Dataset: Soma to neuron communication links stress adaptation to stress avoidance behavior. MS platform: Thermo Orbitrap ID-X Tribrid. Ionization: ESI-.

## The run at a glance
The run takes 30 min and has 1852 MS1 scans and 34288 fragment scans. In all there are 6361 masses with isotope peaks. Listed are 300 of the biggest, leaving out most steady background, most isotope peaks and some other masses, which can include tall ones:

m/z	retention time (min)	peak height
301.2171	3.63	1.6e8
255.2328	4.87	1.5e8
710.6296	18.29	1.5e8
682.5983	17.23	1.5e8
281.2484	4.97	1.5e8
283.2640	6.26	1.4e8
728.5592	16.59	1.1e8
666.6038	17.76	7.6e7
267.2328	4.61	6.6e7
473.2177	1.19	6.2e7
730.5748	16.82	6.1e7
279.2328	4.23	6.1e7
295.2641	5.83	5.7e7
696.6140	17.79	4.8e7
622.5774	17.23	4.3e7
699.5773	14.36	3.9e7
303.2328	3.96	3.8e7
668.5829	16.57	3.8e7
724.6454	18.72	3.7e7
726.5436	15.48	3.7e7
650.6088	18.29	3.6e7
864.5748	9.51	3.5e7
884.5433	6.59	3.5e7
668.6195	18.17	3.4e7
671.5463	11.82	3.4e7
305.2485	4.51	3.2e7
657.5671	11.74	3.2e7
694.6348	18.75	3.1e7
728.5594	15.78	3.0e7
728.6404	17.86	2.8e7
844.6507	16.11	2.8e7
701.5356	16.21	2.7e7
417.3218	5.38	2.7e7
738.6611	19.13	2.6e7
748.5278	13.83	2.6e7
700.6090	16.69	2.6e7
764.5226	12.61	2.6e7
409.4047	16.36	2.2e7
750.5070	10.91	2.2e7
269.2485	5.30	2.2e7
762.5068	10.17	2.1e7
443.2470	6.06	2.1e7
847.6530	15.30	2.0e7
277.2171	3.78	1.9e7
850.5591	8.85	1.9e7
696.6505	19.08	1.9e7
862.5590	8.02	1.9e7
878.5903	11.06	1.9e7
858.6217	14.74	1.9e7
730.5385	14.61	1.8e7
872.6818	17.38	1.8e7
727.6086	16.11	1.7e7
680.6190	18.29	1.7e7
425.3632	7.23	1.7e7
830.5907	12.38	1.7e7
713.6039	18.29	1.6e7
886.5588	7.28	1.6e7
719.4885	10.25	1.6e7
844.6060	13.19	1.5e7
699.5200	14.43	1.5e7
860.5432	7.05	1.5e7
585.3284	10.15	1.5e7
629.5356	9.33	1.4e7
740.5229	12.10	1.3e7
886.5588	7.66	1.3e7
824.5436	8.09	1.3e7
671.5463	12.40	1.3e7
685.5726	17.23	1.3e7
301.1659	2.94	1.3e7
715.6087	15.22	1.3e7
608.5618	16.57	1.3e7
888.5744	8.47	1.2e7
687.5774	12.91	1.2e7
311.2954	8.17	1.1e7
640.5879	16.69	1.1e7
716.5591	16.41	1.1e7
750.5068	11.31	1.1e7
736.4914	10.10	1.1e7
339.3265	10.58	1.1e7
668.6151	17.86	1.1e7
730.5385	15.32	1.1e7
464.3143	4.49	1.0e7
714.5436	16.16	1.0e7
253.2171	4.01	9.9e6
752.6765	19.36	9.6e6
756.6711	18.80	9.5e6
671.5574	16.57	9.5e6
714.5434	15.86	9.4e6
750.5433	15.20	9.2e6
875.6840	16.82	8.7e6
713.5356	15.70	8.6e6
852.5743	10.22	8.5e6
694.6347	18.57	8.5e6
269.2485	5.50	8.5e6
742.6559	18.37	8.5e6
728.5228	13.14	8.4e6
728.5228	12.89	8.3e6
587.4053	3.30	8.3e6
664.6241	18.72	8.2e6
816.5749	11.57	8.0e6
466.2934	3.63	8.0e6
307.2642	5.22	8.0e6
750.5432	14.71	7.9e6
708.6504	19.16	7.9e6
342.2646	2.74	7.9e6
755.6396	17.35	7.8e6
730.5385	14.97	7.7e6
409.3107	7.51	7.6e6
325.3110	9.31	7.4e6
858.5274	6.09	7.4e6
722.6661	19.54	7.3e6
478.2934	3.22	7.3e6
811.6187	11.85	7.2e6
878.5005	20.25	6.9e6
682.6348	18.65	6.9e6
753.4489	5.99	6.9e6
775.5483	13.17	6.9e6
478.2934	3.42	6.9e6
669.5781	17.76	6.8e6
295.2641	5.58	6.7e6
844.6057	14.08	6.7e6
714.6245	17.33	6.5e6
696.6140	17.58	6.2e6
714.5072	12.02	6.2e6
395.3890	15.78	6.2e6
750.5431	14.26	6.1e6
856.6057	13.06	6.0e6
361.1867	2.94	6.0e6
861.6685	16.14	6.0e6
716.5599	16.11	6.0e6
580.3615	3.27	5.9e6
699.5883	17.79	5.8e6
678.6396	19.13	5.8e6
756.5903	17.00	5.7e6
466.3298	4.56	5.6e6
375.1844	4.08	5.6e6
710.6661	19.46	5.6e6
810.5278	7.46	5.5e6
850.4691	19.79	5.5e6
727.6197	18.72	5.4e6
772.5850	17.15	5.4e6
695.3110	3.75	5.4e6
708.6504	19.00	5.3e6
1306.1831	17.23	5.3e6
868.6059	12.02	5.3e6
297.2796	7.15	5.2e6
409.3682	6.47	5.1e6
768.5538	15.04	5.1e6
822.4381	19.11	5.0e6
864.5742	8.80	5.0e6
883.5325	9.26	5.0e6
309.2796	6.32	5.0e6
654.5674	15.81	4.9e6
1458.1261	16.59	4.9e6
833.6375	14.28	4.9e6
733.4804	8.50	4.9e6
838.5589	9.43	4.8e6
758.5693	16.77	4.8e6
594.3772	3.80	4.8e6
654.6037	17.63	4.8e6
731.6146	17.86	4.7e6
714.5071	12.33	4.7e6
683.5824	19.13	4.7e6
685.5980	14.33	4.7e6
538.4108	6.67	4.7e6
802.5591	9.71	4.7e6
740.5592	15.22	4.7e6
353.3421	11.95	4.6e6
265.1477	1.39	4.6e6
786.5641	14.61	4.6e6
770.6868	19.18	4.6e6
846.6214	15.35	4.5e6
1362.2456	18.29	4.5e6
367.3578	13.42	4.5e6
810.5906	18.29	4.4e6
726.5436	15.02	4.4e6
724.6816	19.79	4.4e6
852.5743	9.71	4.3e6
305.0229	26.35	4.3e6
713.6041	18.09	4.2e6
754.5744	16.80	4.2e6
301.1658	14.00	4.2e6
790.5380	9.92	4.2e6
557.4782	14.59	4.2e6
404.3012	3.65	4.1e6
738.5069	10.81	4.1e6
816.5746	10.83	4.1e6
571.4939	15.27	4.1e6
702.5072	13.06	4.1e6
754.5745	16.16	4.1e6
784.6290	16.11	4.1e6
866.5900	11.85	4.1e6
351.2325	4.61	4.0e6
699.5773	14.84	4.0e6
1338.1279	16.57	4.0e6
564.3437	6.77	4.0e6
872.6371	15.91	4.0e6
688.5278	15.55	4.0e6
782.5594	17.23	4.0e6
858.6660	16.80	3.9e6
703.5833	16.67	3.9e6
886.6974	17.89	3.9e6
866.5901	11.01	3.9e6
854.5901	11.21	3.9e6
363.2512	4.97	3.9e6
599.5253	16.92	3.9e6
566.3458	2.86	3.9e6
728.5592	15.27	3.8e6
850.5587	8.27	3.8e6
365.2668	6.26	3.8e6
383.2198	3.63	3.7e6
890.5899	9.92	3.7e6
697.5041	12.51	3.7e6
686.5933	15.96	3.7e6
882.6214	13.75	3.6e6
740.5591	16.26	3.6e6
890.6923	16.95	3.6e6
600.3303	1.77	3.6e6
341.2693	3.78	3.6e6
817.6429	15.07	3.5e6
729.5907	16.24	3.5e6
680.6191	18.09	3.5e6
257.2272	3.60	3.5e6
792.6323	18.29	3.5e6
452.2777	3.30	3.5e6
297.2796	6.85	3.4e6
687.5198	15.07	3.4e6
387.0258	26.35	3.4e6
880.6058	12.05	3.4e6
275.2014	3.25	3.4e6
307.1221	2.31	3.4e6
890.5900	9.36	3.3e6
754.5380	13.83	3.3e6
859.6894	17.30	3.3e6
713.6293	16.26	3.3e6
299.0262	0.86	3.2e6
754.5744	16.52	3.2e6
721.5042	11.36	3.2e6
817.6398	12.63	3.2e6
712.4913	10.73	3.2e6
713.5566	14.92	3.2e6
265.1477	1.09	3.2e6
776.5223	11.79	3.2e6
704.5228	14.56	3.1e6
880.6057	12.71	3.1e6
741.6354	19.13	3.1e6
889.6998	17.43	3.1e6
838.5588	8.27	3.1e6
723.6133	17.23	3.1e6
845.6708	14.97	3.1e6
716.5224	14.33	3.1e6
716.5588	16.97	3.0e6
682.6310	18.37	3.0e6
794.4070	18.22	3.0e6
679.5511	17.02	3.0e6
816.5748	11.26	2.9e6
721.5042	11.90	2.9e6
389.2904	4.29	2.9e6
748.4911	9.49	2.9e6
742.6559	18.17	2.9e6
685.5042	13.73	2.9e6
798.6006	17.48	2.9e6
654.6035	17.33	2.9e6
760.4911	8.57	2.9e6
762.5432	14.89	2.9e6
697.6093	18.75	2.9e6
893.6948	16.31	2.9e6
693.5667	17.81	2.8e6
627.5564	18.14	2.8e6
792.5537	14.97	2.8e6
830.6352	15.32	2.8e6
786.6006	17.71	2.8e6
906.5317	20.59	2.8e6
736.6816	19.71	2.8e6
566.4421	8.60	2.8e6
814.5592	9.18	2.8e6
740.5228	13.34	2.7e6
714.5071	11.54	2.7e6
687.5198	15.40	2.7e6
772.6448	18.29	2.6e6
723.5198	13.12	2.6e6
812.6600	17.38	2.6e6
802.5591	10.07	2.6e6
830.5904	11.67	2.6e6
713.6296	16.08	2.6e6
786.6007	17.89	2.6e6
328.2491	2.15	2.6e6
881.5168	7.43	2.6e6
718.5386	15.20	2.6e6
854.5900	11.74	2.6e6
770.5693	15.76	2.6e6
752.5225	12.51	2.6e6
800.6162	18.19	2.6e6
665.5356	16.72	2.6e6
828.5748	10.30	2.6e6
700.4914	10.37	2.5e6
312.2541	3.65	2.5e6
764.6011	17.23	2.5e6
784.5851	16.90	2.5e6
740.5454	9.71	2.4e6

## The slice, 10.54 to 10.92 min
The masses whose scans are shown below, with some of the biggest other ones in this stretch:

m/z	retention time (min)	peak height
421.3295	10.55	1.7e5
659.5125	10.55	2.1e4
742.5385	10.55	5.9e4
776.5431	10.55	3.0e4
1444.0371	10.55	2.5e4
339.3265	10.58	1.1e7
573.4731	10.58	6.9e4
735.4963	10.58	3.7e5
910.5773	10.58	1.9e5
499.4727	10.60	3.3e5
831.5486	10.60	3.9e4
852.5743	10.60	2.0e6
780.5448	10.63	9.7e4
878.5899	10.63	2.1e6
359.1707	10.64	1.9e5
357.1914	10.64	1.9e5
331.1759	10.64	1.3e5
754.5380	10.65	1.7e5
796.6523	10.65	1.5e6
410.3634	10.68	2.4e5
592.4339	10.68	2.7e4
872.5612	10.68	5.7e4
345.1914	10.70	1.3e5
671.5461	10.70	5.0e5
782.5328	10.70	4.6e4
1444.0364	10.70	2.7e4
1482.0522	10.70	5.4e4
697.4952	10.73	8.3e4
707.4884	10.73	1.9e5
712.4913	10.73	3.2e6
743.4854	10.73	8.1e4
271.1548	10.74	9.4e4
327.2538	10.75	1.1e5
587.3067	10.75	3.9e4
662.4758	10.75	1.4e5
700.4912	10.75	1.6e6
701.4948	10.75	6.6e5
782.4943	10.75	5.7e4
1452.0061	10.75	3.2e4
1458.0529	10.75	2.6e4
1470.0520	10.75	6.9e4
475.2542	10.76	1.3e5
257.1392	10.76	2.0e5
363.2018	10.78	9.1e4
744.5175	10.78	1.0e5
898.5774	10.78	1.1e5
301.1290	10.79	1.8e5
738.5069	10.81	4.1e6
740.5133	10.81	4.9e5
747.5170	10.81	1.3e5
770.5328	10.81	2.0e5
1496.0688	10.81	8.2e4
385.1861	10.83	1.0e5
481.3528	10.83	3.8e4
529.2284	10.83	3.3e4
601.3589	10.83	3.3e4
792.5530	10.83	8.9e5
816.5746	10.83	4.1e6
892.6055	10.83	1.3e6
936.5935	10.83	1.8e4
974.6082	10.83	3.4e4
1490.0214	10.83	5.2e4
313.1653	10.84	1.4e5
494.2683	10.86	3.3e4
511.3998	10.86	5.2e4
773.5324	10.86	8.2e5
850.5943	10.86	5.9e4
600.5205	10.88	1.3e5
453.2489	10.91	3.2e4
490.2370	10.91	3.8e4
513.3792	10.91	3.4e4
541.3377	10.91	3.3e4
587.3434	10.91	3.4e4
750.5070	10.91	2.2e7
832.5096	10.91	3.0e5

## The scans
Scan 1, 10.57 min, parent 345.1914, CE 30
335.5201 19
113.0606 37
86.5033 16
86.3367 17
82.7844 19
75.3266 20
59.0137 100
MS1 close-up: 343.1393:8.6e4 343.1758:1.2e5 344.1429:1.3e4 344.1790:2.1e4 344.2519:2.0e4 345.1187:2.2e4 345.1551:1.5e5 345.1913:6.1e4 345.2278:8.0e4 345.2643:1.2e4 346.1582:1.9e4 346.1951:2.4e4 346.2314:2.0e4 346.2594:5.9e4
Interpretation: The ion is C17H29O7-. The spectrum may be mixed.
Annotated peaks: 59.0137: C2H3O2-; 113.0606: C6H9O2-

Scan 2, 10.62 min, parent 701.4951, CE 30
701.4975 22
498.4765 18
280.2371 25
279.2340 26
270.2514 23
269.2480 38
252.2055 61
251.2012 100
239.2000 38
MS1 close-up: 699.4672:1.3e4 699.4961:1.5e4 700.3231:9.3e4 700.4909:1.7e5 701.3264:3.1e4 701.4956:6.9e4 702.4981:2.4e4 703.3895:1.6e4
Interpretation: The ion is C38H71NO8P-. The selected precursor is its M+1 isotope peak.

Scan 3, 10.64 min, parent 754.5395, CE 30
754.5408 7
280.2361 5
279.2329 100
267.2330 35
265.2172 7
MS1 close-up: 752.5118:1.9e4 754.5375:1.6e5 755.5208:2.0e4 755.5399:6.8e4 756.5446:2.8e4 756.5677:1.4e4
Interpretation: Ion C42H77NO8P-, likely [M-H]- of C42H78NO8P; structure open.
Annotated peaks: 265.2172: C17H29O2-; 267.2330: C17H31O2-; 279.2329: C18H31O2-; 754.5408: precursor

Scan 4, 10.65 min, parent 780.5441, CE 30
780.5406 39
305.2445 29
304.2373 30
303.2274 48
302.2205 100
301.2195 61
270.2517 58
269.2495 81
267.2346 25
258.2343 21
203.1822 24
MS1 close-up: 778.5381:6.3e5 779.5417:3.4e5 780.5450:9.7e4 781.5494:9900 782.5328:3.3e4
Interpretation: The ion is C44H77NO8P-. The selected precursor is its M+2 isotope peak.

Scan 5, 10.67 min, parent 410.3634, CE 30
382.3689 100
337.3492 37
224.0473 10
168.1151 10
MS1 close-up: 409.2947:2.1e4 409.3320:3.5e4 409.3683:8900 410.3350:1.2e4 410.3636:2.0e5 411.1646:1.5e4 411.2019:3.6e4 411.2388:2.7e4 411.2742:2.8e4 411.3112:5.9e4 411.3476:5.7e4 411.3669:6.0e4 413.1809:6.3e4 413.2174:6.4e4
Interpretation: The ion is C25H48NO3-.
Annotated peaks: 382.3689: C24H48NO2- (loss of CO)

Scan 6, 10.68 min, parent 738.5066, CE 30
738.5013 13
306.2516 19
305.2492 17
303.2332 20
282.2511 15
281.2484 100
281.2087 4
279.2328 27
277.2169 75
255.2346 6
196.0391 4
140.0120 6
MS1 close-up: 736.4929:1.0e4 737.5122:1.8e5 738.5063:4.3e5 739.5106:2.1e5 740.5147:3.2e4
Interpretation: [M-H]- of PE 36:4, C41H74NO8P (rule-based lipid annotation).
Annotated peaks: 140.0120: C2H7NO4P-; 277.2169: C18H29O2-; 279.2328: C18H31O2-; 281.2484: C18H33O2-; 303.2332: C20H31O2-; 305.2492: C20H33O2-; 738.5013: precursor

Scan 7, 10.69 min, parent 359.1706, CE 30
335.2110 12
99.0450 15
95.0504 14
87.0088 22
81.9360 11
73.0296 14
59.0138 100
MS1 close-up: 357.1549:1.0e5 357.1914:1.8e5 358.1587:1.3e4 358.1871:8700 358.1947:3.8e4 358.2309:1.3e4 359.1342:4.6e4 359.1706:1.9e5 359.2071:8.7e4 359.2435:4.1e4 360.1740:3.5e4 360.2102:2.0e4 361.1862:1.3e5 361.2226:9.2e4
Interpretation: The ion is C17H27O8-.
Annotated peaks: 59.0138: C2H3O2-; 73.0296: C3H5O2-; 87.0088: C3H3O3-; 95.0504: C6H7O-; 99.0450: C5H7O2-

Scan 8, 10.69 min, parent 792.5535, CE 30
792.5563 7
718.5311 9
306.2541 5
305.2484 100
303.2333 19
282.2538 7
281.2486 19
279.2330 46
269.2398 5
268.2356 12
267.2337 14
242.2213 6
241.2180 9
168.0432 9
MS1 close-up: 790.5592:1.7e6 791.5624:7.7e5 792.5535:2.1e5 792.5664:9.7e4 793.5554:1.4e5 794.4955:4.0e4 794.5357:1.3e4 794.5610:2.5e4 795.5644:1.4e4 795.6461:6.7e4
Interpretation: Ion C45H79NO8P-, likely [M-H]- of C45H80NO8P; structure open.
Candidates for C45H80NO8P [M-H]-, with the chance of each: PE-NMe2(20:3(5Z,8Z,11Z)/18:2(9Z,12Z)), CCCCCC=CCC=CCCCCCCCC(=O)OC(COC(=O)CCCC=CCC=CCC=CCCCCCCCC)COP(=O)(O)OCCN(C)C, p=7%; PE-NMe2(18:2(9Z,12Z)/20:3(5Z,8Z,11Z)), CCCCCC=CCC=CCCCCCCCC(=O)OCC(COP(=O)(O)OCCN(C)C)OC(=O)CCCC=CCC=CCC=CCCCCCCCC, p=5%; other, p=88%
Annotated peaks: 168.0432: C4H11NO4P-; 241.2180: C15H29O2-; 267.2337: C17H31O2-; 279.2330: C18H31O2-; 281.2486: C18H33O2-; 303.2333: C20H31O2-; 305.2484: C20H33O2-; 792.5563: precursor

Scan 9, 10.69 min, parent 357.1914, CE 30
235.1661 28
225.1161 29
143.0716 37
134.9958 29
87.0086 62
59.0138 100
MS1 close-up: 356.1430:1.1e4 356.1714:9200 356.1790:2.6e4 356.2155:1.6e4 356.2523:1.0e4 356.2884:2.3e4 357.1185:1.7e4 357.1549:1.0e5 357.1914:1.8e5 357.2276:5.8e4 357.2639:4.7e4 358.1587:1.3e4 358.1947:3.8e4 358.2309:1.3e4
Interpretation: The ion is C18H29O7-.
Annotated peaks: 59.0138: C2H3O2-; 87.0086: C3H3O3-; 143.0716: C7H11O3-

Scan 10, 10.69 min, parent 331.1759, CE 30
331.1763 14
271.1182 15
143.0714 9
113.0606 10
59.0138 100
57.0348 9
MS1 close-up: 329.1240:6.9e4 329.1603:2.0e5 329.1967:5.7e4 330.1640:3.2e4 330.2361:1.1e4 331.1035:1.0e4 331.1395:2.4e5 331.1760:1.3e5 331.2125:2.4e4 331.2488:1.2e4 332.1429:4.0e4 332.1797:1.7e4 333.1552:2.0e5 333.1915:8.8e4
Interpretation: The ion is C16H27O7-.
Annotated peaks: 57.0348: C3H5O-; 59.0138: C2H3O2-; 113.0606: C6H9O2-; 143.0714: C7H11O3-; 271.1182: C13H19O6- (loss of C3H8O); 331.1763: precursor

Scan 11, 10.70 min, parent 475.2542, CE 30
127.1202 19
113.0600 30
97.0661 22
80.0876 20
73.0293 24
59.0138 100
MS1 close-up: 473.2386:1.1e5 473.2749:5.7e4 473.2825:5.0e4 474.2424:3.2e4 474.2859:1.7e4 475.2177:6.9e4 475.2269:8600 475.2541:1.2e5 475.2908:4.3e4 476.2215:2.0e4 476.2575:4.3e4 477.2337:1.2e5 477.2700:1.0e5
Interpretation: The ion is C23H39O10-.
Annotated peaks: 59.0138: C2H3O2-; 73.0293: C3H5O2-; 97.0661: C6H9O-; 113.0600: C6H9O2-

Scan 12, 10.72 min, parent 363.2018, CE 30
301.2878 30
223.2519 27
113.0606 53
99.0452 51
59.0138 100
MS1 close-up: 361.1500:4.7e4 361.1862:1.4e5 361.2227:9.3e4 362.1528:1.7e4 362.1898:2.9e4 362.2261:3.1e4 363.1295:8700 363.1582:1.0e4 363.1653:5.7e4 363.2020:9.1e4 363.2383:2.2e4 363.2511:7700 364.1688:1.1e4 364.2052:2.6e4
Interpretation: Tentative composition C17H31O8-. The spectrum may be mixed.
Annotated peaks: 59.0138: C2H3O2-; 99.0452: C5H7O2-; 113.0606: C6H9O2-

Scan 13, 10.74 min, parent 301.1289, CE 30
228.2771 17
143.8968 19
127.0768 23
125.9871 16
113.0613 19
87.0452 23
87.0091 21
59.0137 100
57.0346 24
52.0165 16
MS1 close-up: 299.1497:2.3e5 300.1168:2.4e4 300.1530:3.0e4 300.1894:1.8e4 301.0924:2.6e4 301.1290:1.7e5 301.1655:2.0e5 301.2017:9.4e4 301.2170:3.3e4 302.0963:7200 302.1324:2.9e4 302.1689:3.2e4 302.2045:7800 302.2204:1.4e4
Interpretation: The ion is C14H21O7-.
Annotated peaks: 57.0346: C3H5O-; 59.0137: C2H3O2-; 87.0091: C3H3O3-; 87.0452: C4H7O2-; 113.0613: C6H9O2-; 127.0768: C7H11O2-

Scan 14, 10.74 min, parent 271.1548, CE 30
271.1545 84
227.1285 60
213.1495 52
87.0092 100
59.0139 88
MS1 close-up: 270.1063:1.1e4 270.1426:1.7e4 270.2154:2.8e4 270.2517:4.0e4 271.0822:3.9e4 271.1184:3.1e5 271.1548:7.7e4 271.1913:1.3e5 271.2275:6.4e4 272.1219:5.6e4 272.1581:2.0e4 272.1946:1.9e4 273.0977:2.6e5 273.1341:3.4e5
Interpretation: Ion C14H23O5-, likely [M-H]- of C14H24O5; structure open. The spectrum may be mixed.
Annotated peaks: 59.0139: C2H3O2-; 87.0092: C3H3O3-; 213.1495: C12H21O3- (loss of C2H2O2); 227.1285: C12H19O4- (loss of C2H4O); 271.1545: precursor

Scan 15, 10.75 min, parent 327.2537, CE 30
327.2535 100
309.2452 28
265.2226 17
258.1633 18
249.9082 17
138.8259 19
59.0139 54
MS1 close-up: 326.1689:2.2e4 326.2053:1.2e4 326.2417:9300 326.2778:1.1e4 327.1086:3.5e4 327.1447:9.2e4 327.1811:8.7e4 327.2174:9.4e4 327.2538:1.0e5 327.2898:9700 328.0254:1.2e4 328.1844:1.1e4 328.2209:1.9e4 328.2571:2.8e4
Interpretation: Tentative composition C19H35O4-. The spectrum may be mixed.

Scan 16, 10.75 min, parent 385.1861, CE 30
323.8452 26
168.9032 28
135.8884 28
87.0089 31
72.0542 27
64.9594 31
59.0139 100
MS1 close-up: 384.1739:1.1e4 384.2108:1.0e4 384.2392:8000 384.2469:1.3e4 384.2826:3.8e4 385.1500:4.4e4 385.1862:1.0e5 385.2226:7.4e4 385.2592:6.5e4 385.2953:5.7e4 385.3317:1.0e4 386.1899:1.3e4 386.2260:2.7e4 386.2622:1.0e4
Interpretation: The ion is C19H29O8-. A better scan would help confirm this. The spectrum may be mixed.

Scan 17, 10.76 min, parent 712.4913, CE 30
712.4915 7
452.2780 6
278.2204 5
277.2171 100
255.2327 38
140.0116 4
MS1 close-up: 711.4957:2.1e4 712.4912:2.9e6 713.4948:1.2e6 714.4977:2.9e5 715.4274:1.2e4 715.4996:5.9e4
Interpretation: phosphatidylethanolamine; PE 16:0_18:3; C39H72NO8P; [M-H]-.
Annotated peaks: 140.0116: C2H7NO4P-; 255.2327: C16H31O2-; 277.2171: C18H29O2-; 452.2780: C21H43NO7P-; 712.4915: precursor

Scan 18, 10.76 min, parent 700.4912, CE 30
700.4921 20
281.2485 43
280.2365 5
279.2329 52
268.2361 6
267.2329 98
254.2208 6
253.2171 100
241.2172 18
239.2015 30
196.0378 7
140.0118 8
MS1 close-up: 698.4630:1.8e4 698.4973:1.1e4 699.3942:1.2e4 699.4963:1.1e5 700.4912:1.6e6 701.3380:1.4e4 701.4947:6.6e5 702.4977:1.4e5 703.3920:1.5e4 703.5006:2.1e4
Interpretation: phosphatidylethanolamine; PE 16:1_17:1; C38H72NO8P; [M-H]-. Double-bond positions are not determined.
Annotated peaks: 140.0118: C2H7NO4P-; 196.0378: C5H11NO5P-; 239.2015: C15H27O2-; 241.2172: C15H29O2-; 253.2171: C16H29O2-; 267.2329: C17H31O2-; 279.2329: C18H31O2-; 281.2485: C18H33O2-; 700.4921: precursor

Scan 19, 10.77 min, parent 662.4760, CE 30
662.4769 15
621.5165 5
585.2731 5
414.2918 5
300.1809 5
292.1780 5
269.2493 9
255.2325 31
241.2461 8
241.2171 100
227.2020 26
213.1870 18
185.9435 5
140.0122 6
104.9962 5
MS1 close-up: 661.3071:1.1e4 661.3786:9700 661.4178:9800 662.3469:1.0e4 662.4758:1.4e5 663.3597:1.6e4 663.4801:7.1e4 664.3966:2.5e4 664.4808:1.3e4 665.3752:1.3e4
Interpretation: The fragments point to phosphatidylethanolamine: PE 15:0_15:0, C35H70NO8P, [M-H]-.
Annotated peaks: 140.0122: C2H7NO4P-; 185.9435: CHNO8P-; 227.2020: C14H27O2-; 241.2171: C15H29O2-; 255.2325: C16H31O2-; 269.2493: C17H33O2-; 300.1809: C15H26NO5-; 662.4769: precursor

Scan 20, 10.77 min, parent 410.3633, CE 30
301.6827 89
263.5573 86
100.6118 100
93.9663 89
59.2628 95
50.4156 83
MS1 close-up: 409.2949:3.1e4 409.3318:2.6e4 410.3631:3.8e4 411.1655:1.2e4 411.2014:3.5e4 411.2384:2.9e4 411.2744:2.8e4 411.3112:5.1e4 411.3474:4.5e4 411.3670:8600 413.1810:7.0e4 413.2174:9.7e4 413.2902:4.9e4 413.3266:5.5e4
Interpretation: Tentative composition C25H48NO3-. A better scan would help confirm this. Much of the strong signal is not assigned to this ion.

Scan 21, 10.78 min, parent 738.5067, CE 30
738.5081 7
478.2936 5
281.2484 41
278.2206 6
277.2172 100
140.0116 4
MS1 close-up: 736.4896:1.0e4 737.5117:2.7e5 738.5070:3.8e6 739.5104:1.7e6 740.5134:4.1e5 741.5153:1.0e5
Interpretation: phosphatidylethanolamine; PE 18:1_18:3; C41H74NO8P; [M-H]-. Chain lengths come from the fragments; sn-positions and double-bond positions are open.
Annotated peaks: 140.0116: C2H7NO4P-; 277.2172: C18H29O2-; 281.2484: C18H33O2-; 478.2936: C23H45NO7P-; 738.5081: precursor

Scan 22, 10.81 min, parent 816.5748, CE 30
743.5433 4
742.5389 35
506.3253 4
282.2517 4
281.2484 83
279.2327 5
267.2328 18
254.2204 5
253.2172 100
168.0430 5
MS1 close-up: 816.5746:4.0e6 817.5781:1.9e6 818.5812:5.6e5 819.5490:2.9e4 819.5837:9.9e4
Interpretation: [M+CH3COO]- of PC 16:1_18:1, C42H80NO8P (rule-based lipid annotation).
Annotated peaks: 168.0430: C4H11NO4P-; 253.2172: C16H29O2-; 267.2328: C17H31O2-; 279.2327: C18H31O2-; 281.2484: C18H33O2-; 506.3253: C25H49NO7P-; 742.5389: C41H77NO8P- (loss of C3H6O2)

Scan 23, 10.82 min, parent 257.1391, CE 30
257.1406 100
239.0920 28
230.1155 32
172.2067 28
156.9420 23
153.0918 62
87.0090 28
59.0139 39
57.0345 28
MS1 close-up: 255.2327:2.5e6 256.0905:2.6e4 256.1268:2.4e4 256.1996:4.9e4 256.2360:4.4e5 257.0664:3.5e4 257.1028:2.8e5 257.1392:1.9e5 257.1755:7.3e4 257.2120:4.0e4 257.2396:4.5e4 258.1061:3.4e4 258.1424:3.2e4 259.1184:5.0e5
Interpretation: Tentative composition C13H21O5-. The spectrum may be mixed.
Annotated peaks: 57.0345: C3H5O-; 59.0139: C2H3O2-; 87.0090: C3H3O3-; 153.0918: C9H13O2-; 257.1406: precursor

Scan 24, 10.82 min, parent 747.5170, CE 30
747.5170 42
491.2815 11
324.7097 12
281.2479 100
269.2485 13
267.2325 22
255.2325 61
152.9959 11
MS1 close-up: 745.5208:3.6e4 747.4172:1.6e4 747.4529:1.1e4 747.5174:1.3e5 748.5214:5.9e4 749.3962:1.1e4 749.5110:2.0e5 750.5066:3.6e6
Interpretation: Level 3: PG 16:0_18:1 | C40H77O10P | [M-H]-.
Annotated peaks: 152.9959: C3H6O5P-; 255.2325: C16H31O2-; 267.2325: C17H31O2-; 269.2485: C17H33O2-; 281.2479: C18H33O2-; 747.5170: precursor

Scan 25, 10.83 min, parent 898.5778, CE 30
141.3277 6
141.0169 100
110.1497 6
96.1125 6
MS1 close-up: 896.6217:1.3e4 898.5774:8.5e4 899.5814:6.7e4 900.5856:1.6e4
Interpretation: Tentative composition C48H85NO12P-. This ion alone may not settle the call. Much of the strong signal is not assigned to this ion.

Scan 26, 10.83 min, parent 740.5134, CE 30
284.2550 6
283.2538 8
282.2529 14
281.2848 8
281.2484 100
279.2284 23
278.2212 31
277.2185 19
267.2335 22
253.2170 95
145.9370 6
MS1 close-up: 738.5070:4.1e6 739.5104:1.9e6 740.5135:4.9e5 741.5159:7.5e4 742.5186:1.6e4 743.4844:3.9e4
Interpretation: Probably PE 36:4, C41H74NO8P, as [M-H]-. The selected precursor is its M+2 isotope peak.

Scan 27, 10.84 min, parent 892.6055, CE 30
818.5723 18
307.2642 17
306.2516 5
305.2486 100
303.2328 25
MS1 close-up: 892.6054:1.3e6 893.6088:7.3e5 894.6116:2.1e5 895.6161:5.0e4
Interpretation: Lipid: PC 20:3_20:3 (C48H84NO8P, [M+CH3COO]-).
Annotated peaks: 303.2328: C20H31O2-; 305.2486: C20H33O2-; 307.2642: C20H35O2-; 818.5723: C47H81NO8P- (loss of C3H6O2)

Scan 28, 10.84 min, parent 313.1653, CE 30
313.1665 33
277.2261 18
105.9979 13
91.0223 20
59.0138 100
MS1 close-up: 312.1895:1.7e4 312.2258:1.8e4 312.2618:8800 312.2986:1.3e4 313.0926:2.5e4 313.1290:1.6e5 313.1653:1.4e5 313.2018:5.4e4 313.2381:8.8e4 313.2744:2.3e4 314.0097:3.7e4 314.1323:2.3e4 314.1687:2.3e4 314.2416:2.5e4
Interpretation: Tentative composition C16H25O6-. The spectrum may be mixed.
Annotated peaks: 59.0138: C2H3O2-; 313.1665: precursor

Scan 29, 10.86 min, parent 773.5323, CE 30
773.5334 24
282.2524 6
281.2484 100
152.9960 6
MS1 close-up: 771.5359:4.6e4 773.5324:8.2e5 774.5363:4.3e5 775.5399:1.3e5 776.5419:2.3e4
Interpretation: The fragments point to phosphatidylglycerol (or its isomer BMP): PG 18:1_18:1, C42H79O10P, [M-H]-. Chain lengths come from the fragments; sn-positions and double-bond positions are open.
Annotated peaks: 152.9960: C3H6O5P-; 281.2484: C18H33O2-; 773.5334: precursor

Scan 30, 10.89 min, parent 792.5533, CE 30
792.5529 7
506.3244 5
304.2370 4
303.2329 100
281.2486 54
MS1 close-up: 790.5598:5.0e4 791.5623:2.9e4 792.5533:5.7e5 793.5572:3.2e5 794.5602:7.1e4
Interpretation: Ion C45H79NO8P-, likely [M-H]- of C45H80NO8P; structure open. Class: Glycerophospholipids.
Candidates for C45H80NO8P [M-H]-, with the chance of each: PE-NMe2(18:1(9Z)/20:4(5Z,8Z,11Z,14Z)), CCCCCC=CCC=CCC=CCC=CCCCC(=O)OC(COC(=O)CCCCCCCC=CCCCCCCCC)COP(=O)(O)OCCN(C)C, p=24%; PE-NMe2(20:4(5Z,8Z,11Z,14Z)/18:1(9Z)), CCCCCC=CCC=CCC=CCC=CCCCC(=O)OCC(COP(=O)(O)OCCN(C)C)OC(=O)CCCCCCCC=CCCCCCCCC, p=14%; other, p=62%
Annotated peaks: 281.2486: C18H33O2-; 303.2329: C20H31O2-; 506.3244: C25H49NO7P-; 792.5529: precursor

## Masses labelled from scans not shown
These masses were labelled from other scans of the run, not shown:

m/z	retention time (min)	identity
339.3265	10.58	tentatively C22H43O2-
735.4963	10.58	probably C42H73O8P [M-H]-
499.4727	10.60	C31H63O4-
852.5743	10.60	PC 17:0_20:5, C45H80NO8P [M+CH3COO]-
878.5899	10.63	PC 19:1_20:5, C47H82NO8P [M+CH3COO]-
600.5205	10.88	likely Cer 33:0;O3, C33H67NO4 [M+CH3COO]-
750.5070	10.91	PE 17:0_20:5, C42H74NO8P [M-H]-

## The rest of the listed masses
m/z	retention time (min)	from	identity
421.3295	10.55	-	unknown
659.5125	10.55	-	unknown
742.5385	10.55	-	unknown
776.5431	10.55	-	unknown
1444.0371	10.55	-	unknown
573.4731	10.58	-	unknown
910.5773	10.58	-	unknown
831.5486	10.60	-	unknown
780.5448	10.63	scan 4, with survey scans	probably an isotope peak of 778.5380
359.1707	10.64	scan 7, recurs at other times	C17H27O8- (perhaps background, or a peak's tail)
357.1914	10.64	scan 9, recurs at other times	C18H29O7- (perhaps background, or a peak's tail)
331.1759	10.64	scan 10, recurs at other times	C16H27O7- (perhaps background, or a peak's tail)
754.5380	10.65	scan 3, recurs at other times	probably C42H78NO8P [M-H]- (perhaps background, or a peak's tail)
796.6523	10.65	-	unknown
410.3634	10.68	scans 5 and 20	C25H48NO3-
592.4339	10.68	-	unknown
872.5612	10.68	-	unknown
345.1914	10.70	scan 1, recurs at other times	C17H29O7- (the spectrum may be mixed) (perhaps background, or a peak's tail)
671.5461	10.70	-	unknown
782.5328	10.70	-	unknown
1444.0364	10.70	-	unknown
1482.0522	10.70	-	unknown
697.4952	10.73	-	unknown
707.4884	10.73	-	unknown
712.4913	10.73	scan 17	PE 16:0_18:3, C39H72NO8P [M-H]-
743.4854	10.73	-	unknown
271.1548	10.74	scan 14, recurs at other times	probably C14H24O5 [M-H]- (the spectrum may be mixed) (perhaps background, or a peak's tail)
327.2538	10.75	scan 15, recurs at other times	tentatively C19H35O4- (the spectrum may be mixed) (perhaps background, or a peak's tail)
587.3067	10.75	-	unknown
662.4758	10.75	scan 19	PE 15:0_15:0, C35H70NO8P [M-H]-
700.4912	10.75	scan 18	PE 16:1_17:1, C38H72NO8P [M-H]-
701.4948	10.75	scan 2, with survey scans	probably an isotope peak of 700.4912
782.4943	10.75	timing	probably [M-H+CH3COONa]- of the molecule that gives 700.4912 (PE 16:1_17:1)
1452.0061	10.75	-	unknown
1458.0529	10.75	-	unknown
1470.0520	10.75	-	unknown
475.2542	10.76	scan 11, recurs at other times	C23H39O10- (perhaps background, or a peak's tail)
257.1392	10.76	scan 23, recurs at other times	tentatively C13H21O5- (the spectrum may be mixed) (perhaps background, or a peak's tail)
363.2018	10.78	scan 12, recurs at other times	tentatively C17H31O8- (the spectrum may be mixed) (perhaps background, or a peak's tail)
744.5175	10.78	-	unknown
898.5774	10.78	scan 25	tentatively C48H85NO12P- (the spectrum may be mixed)
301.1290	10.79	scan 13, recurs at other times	C14H21O7- (perhaps background, or a peak's tail)
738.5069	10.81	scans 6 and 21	PE 36:4, C41H74NO8P [M-H]-
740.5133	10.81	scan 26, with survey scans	probably an isotope peak of 738.5069
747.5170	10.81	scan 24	PG 16:0_18:1 or its isomer BMP, C40H77O10P [M-H]-
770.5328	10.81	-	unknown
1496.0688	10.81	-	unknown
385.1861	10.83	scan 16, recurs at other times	probably C19H29O8- (the spectrum may be mixed) (perhaps background, or a peak's tail)
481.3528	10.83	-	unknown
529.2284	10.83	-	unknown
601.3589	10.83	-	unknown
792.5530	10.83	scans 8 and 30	probably C45H80NO8P [M-H]-
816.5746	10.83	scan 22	PC 16:1_18:1, C42H80NO8P [M+CH3COO]-
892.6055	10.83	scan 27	PC 20:3_20:3, C48H84NO8P [M+CH3COO]-
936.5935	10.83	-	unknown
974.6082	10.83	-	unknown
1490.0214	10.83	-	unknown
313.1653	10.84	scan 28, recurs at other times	tentatively C16H25O6- (the spectrum may be mixed) (perhaps background, or a peak's tail)
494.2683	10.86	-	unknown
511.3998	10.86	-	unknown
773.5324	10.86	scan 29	PG 18:1_18:1 or its isomer BMP, C42H79O10P [M-H]-
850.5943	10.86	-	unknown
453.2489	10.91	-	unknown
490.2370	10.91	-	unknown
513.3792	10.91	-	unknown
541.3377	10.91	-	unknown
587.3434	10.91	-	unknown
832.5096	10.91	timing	probably [M-H+CH3COONa]- of the molecule that gives 750.5070 (PE 17:0_20:5)

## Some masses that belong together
- At 10.75 min, 2 masses probably come from one molecule, PE 16:1_17:1 (C38H72NO8P): 700.4912 [M-H]- and 782.4943 [M-H+CH3COONa]-.
- At 10.91 min, 2 masses probably come from one molecule, PE 17:0_20:5 (C42H74NO8P): 750.5070 [M-H]- and 832.5096 [M-H+CH3COONa]-.